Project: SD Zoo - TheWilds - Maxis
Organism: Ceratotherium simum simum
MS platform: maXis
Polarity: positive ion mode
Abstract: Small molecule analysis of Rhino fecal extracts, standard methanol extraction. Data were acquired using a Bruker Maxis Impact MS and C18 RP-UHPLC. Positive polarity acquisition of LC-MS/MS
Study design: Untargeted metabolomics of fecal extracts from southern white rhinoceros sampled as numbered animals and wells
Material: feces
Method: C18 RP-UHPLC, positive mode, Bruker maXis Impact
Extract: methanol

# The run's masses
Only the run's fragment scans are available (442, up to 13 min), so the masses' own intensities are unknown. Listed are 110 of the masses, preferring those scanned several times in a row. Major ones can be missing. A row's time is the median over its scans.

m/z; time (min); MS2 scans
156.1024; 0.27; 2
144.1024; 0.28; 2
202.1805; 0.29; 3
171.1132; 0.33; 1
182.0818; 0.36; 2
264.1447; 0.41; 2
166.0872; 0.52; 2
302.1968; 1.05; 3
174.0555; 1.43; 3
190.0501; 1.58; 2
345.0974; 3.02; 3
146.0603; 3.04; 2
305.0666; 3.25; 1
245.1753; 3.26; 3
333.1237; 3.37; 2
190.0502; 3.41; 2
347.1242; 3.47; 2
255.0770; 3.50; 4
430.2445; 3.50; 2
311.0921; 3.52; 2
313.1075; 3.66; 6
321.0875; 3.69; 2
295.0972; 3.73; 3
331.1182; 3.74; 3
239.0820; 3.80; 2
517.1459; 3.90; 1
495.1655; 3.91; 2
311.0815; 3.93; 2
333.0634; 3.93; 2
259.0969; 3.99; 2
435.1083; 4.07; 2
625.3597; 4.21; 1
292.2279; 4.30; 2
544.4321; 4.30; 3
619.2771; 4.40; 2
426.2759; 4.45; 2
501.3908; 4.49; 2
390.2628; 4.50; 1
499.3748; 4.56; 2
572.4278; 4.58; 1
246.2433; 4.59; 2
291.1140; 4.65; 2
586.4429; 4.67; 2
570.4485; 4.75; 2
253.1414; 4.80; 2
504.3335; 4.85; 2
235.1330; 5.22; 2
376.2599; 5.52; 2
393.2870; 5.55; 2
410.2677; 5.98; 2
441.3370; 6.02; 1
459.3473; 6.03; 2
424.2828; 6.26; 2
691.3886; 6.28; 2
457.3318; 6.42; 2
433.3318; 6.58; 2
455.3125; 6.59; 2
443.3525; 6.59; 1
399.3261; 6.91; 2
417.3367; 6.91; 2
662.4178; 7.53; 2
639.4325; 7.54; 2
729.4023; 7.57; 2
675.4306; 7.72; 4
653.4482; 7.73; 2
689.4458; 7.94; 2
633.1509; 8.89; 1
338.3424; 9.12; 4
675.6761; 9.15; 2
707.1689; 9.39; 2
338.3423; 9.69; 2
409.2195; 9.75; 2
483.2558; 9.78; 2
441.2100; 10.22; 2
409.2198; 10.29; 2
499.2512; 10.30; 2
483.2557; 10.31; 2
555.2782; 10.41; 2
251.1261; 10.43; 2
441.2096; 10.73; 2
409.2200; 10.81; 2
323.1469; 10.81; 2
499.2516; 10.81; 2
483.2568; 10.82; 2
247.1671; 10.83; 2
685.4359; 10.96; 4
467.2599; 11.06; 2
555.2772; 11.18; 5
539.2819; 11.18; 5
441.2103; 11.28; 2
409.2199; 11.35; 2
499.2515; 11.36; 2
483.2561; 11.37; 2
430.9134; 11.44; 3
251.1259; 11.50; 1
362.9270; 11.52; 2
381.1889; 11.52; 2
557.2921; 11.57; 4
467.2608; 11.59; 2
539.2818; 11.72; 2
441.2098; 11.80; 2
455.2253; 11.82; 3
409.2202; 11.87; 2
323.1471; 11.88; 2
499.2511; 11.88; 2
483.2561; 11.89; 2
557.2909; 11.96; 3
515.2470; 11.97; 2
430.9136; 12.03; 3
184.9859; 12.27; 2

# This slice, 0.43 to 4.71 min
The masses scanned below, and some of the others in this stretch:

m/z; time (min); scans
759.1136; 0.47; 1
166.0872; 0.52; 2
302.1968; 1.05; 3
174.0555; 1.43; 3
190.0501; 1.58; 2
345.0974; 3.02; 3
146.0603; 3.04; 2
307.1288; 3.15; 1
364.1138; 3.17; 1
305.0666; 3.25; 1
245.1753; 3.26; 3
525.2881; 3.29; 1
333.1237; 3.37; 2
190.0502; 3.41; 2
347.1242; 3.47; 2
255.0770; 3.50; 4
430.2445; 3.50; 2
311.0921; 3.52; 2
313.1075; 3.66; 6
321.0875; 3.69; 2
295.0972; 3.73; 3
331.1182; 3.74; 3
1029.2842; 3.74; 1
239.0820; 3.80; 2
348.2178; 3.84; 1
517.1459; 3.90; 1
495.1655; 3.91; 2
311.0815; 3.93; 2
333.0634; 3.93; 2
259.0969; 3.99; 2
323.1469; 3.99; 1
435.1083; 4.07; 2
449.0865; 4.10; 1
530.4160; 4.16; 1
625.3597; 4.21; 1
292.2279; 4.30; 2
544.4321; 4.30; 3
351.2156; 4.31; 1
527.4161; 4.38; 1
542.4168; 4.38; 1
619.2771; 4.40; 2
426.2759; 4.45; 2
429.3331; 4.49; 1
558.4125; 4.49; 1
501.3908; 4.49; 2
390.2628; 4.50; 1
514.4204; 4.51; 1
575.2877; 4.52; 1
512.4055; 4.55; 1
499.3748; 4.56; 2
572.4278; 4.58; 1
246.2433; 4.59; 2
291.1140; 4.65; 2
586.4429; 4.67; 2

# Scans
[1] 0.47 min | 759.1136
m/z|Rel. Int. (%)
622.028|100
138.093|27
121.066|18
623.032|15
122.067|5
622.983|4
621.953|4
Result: By mass alone: 138.093 C8H12NO+, 121.066 C8H9O+. Formula: undetermined. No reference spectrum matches.

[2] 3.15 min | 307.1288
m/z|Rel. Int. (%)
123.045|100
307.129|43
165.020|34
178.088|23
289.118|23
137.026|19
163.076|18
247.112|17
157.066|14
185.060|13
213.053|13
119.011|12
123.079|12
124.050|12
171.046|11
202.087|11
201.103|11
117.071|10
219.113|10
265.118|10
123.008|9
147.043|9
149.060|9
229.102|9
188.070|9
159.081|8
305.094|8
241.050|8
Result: Tentative composition C15H19N2O5+. Confidence 0.70.
Fragment ions: 307.129: precursor; 265.118: C13H17N2O4+ (C2H2O lost); 219.113: C12H15N2O2+ (C3H4O3 lost); 213.053: C8H9N2O5+ (C7H10 lost); 202.087: C12H12NO2+; 201.103: C12H13N2O+; 185.060: C12H9O2+; 178.088: C10H12NO2+; 165.020: C8H5O4+; 163.076: C10H11O2+; 159.081: C11H11O+; 157.066: C11H9O+; 149.060: C9H9O2+; 117.071: C9H9+

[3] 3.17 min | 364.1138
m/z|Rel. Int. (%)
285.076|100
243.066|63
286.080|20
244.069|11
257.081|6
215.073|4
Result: Tentative composition C18H19O8+. What was isolated is the M+1 isotope of that ion. Confidence 0.77.

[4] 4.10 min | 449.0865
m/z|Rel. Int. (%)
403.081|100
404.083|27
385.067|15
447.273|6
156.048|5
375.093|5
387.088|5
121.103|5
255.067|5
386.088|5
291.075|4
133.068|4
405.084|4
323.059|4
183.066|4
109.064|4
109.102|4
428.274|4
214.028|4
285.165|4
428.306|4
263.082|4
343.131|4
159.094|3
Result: Tentative composition C24H17O9+. A better scan would help confirm this. Confidence 0.66.
Fragment ions: 403.081: C23H15O7+ (CH2O2 lost); 387.088: C23H15O6+ (CH2O3 lost); 255.067: C15H11O4+

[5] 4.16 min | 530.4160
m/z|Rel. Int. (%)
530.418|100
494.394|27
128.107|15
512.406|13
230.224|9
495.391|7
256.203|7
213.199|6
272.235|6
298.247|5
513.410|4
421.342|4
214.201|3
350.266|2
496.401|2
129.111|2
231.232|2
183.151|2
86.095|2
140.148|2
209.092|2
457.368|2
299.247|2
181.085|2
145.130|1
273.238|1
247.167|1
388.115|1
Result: Ion C28H56N3O6+, likely [M+H]+ of C28H55N3O6; structure open. Confidence 0.87.
Fragment ions: 530.418: precursor; 512.406: C28H54N3O5+ (H2O lost); 457.368: C25H49N2O5+ (C3H7NO lost); 350.266: C16H36N3O5+; 272.235: C14H30N3O2+; 256.203: C13H26N3O2+; 247.167: C11H23N2O4+; 230.224: C12H28N3O+; 183.151: C10H19N2O+; 128.107: C7H14NO+

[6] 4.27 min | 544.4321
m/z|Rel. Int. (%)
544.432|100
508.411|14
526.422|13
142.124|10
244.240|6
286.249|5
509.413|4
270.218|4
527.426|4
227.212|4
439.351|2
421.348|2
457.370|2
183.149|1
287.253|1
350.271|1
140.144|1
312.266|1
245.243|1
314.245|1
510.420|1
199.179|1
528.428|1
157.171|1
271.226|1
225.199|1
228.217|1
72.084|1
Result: Mass differences fit H2O to 526.422, 2 H2O to 508.411. By mass alone: 157.171 C9H21N2+, 140.144 C9H18N+. Formula: undetermined. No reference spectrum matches.

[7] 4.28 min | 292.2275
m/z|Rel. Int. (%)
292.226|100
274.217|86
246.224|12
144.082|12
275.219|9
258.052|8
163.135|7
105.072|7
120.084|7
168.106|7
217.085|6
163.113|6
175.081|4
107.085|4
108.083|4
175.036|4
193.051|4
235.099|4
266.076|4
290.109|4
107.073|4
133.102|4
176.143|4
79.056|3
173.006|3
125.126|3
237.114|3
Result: Mass differences fit H2O to 274.217, CH2O2 to 246.224. Ranked ion formulas (unconfirmed): C18H30NO2+, score 0.91. The first would be C18H29NO2 as [M+H]+. Assuming C18H30NO2+: assigned product ions: 274.217 C18H28NO+, 246.224 C17H28N+, 176.143 C12H18N+, 163.113 C11H15O+, 144.082 C10H10N+, 133.102 C10H13+. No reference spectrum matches.

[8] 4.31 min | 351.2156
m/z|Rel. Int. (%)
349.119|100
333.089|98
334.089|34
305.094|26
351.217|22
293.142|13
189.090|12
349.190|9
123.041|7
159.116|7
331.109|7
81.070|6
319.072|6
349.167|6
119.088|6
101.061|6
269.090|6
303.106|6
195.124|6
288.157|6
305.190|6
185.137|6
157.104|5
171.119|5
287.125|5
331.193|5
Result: By mass alone: 171.119 C13H15+, 81.070 C6H9+. Formula: undetermined. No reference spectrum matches.

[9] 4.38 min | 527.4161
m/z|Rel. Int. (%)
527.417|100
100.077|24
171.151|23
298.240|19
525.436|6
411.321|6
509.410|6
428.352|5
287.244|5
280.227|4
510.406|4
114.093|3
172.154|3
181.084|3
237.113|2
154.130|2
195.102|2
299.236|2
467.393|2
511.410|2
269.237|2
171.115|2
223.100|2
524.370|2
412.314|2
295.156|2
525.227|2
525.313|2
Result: Ion C28H55N4O5+, likely [M+H]+ of C28H54N4O5; structure open. A better scan would help confirm this. Confidence 0.83.
Fragment ions: 527.417: precursor; 509.410: C28H53N4O4+ (H2O lost); 428.352: C23H46N3O4+ (C5H9NO lost); 411.321: C23H43N2O4+; 299.236: C16H31N2O3+; 298.240: C17H32NO3+; 287.244: C14H31N4O2+; 195.102: C11H15O3+; 181.084: C5H13N2O5+; 171.151: C9H19N2O+; 114.093: C6H12NO+; 100.077: C5H10NO+

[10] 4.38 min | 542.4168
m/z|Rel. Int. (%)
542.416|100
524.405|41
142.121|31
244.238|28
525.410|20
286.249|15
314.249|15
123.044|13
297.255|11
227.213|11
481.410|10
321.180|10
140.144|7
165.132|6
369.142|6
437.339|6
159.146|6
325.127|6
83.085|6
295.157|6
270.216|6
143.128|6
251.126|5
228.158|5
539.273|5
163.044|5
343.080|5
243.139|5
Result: By mass alone: 140.144 C9H18N+, 83.085 C6H11+. Formula: undetermined. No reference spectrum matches.

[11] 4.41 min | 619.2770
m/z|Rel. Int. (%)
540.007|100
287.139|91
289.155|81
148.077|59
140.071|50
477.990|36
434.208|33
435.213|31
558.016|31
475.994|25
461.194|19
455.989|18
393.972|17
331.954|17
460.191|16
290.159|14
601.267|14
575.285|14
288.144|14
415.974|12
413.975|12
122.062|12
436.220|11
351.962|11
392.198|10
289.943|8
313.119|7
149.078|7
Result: Ion C33H39N4O8+, likely [M+H]+ of C33H38N4O8; structure open. Confidence 0.92. Class: Tetrapyrroles and derivatives.
Fragment ions: 601.267: C33H37N4O7+ (H2O lost); 461.194: C23H29N2O8+; 436.220: C29H28N2O2+•; 435.213: C22H31N2O7+; 434.208: C25H28N3O4+; 392.198: C23H26N3O3+; 313.119: C17H17N2O4+; 289.155: C16H21N2O3+; 287.139: C16H19N2O3+; 148.077: C9H10NO+; 140.071: C7H10NO2+; 122.062: C7H8NO+
Candidates for C33H38N4O8 [M+H]+, with the chance of each: C=CC1=C(C)C(Cc2[nH]c(C3c4[nH]c(CC5NC(=O)C(C)=C5CCO)c(C)c4C(=O)C3C(=O)O)c(CCC(=O)O)c2C)NC1=O (in silico): 0.20; none of these: 0.80

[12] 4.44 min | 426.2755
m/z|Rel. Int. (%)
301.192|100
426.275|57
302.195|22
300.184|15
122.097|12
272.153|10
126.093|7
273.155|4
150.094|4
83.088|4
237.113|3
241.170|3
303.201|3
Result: Tentative composition C25H36N3O3+. Confidence 0.69.
Fragment ions: 426.275: precursor; 301.192: C18H25N2O2+; 300.184: C18H24N2O2+•; 122.097: C8H12N+

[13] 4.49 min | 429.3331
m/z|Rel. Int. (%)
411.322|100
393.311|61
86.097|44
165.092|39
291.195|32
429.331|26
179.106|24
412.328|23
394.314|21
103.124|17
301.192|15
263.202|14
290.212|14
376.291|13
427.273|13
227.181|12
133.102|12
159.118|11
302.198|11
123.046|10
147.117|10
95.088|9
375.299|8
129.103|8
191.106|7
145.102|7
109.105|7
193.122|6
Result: Ion C23H45N2O5+, likely [M+H]+ of C23H44N2O5; structure open. Confidence 0.73.
Fragment ions: 429.331: precursor; 411.322: C23H43N2O4+ (H2O lost); 393.311: C23H41N2O3+ (2 H2O lost); 302.198: C15H28NO5+; 227.181: C17H23+; 193.122: C12H17O2+; 165.092: C10H13O2+; 159.118: C12H15+; 147.117: C11H15+; 145.102: C11H13+; 133.102: C10H13+; 129.103: C6H13N2O+; 103.124: C5H15N2+; 86.097: C5H12N+

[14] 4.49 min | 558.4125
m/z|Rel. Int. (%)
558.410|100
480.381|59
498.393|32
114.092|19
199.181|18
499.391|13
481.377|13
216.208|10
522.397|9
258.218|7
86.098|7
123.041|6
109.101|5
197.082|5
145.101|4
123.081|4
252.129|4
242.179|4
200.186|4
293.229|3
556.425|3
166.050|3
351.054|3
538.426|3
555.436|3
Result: Mass differences fit C2H4O2 to 498.393. By mass alone: 114.092 C6H12NO+, 109.101 C8H13+, 86.098 C5H12N+. Formula: undetermined. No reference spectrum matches.

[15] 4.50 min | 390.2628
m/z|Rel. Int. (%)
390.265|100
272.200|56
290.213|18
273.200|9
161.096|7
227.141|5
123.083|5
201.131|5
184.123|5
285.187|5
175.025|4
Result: Tentative composition C23H36NO4+. Confidence 0.59.
Fragment ions: 390.265: precursor; 290.213: C18H28NO2+; 285.187: C19H25O2+; 161.096: C11H13O+

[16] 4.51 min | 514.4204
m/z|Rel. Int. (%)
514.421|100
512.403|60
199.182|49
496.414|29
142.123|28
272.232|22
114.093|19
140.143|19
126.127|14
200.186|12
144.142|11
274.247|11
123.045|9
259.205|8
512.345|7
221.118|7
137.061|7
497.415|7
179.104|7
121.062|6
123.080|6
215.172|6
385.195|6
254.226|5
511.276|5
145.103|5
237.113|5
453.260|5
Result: Tentative composition C28H56N3O5+. A better scan would help confirm this. Confidence 0.71.
Fragment ions: 514.421: precursor; 496.414: C28H54N3O4+ (H2O lost); 259.205: C13H27N2O3+; 221.118: C13H17O3+; 199.182: C11H23N2O+; 179.104: C6H15N2O4+; 142.123: C8H16NO+; 140.143: C9H18N+; 137.061: C8H9O2+; 123.080: C6H9N3+•; 121.062: C3H9N2O3+; 114.093: C6H12NO+

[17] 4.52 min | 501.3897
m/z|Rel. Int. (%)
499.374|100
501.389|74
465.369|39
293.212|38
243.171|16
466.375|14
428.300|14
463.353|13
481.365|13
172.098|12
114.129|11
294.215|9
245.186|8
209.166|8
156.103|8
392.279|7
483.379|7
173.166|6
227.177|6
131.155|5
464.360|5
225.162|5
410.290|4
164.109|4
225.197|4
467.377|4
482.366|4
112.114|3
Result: Mass differences fit 2 H2O to 465.369. By mass alone: 131.155 C7H19N2+, 114.129 C7H16N+. Formula: undetermined. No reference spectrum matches.

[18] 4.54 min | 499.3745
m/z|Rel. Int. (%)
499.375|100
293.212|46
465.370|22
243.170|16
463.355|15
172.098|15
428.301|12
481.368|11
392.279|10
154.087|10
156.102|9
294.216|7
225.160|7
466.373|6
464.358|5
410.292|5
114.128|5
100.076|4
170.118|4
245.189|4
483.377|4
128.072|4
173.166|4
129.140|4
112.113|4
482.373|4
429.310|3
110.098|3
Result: Tentative composition C27H51N2O6+. Confidence 0.76.
Fragment ions: 499.375: precursor; 481.368: C27H49N2O5+ (H2O lost); 463.355: C27H47N2O4+ (2 H2O lost); 428.301: C23H42NO6+ (C4H9N lost); 410.292: C23H40NO5+ (C4H11NO lost); 293.212: C18H29O3+; 225.160: C12H21N2O2+; 173.166: C9H21N2O+; 172.098: C8H14NO3+; 170.118: C9H16NO2+; 156.102: C8H14NO2+; 154.087: C8H12NO2+; 129.140: C7H17N2+; 128.072: C6H10NO2+; 114.128: C7H16N+; 112.113: C7H14N+; 100.076: C5H10NO+

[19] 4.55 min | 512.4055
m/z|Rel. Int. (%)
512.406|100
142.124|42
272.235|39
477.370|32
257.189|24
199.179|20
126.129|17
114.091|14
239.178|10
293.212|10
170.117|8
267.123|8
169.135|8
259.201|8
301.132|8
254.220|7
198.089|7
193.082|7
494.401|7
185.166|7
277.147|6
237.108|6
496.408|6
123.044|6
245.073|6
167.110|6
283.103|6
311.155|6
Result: Tentative composition C28H54N3O5+. Confidence 0.57.
Fragment ions: 512.406: precursor; 477.370: C28H49N2O4+ (H2O + NH3 lost); 293.212: C18H29O3+; 272.235: C14H30N3O2+; 257.189: C13H25N2O3+; 239.178: C13H23N2O2+; 198.089: C8H12N3O3+; 193.082: C6H13N2O5+; 185.166: C10H21N2O+; 169.135: C9H17N2O+; 142.124: C8H16NO+; 126.129: C8H16N+; 114.091: C6H12NO+

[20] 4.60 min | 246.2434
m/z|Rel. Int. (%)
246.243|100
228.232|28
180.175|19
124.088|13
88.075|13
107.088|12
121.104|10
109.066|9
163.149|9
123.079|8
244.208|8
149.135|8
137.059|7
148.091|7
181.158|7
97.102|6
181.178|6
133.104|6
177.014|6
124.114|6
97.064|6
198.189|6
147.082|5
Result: Ion formula C14H32NO2+; adduct and structure open.

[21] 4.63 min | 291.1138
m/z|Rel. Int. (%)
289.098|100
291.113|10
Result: Tentative composition C18H15N2O2+.

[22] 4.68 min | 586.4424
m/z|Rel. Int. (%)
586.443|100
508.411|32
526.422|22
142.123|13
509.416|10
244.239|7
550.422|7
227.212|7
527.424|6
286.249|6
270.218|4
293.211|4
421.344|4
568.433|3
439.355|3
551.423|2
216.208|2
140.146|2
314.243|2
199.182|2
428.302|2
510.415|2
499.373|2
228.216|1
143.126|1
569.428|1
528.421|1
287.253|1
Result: Mass differences fit H2O to 568.433, 2 H2O to 550.422, C2H4O2 to 526.422. Ranked ion formulas (unconfirmed): C31H60N3O7+, score 0.46. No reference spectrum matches.

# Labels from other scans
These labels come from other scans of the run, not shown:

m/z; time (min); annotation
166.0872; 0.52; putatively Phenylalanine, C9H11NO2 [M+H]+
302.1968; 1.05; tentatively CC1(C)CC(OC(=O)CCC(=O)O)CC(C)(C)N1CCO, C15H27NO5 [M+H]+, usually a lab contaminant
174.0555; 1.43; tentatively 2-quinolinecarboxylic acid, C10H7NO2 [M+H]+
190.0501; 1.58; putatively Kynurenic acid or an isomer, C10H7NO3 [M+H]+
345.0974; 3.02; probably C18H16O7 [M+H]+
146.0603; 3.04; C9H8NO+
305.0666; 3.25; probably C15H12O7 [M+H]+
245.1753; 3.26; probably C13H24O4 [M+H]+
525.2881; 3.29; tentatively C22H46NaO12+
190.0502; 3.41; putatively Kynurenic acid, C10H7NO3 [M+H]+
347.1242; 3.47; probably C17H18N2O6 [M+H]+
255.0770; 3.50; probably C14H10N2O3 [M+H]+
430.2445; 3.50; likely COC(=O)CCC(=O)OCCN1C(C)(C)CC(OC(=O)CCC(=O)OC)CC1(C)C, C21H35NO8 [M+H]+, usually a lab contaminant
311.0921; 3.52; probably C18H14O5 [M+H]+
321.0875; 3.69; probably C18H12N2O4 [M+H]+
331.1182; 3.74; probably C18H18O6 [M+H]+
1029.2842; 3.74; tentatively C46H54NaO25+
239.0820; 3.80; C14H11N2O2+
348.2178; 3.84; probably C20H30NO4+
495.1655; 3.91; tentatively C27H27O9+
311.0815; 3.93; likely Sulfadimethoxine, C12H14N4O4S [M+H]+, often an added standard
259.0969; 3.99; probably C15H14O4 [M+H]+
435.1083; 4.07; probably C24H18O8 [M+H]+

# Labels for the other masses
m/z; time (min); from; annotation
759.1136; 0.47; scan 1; unlabelled
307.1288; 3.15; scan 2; tentatively C15H19N2O5+
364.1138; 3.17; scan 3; perhaps an isotope peak of C18H19O8+
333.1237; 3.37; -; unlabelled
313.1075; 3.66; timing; probably [M+H-H2O]+ of the molecule that gives 331.1182 (C18H18O6)
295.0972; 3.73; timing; probably [M+H-2H2O]+ of the molecule that gives 331.1182 (C18H18O6)
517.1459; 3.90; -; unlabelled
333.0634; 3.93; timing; probably [M+Na]+ of the molecule that gives 311.0815 (likely Sulfadimethoxine), often an added standard
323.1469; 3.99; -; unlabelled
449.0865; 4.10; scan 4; tentatively C24H17O9+
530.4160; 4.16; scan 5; probably C28H55N3O6 [M+H]+
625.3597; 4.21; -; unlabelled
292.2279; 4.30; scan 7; unlabelled
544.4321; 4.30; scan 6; unlabelled
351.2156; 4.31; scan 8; unlabelled
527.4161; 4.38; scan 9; probably C28H54N4O5 [M+H]+
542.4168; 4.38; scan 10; unlabelled
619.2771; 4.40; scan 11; probably C33H38N4O8 [M+H]+
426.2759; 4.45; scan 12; tentatively C25H36N3O3+
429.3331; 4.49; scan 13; probably C23H44N2O5 [M+H]+
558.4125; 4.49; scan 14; unlabelled
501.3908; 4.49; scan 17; unlabelled
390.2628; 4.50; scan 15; tentatively C23H36NO4+
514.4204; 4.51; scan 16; tentatively C28H56N3O5+
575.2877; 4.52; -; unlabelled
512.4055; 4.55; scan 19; tentatively C28H54N3O5+
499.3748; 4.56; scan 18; tentatively C27H51N2O6+
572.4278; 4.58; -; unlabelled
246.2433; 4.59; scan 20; probably C14H32NO2+
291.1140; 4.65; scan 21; tentatively C18H15N2O2+
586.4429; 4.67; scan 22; unlabelled

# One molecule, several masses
- At 3.74 min, 3 masses probably come from one molecule, C18H18O6: 331.1182 [M+H]+, 313.1075 [M+H-H2O]+ and 295.0972 [M+H-2H2O]+.
- At 3.93 min, 2 masses probably come from one molecule, likely Sulfadimethoxine (C12H14N4O4S), often an added standard: 311.0815 [M+H]+ and 333.0634 [M+Na]+.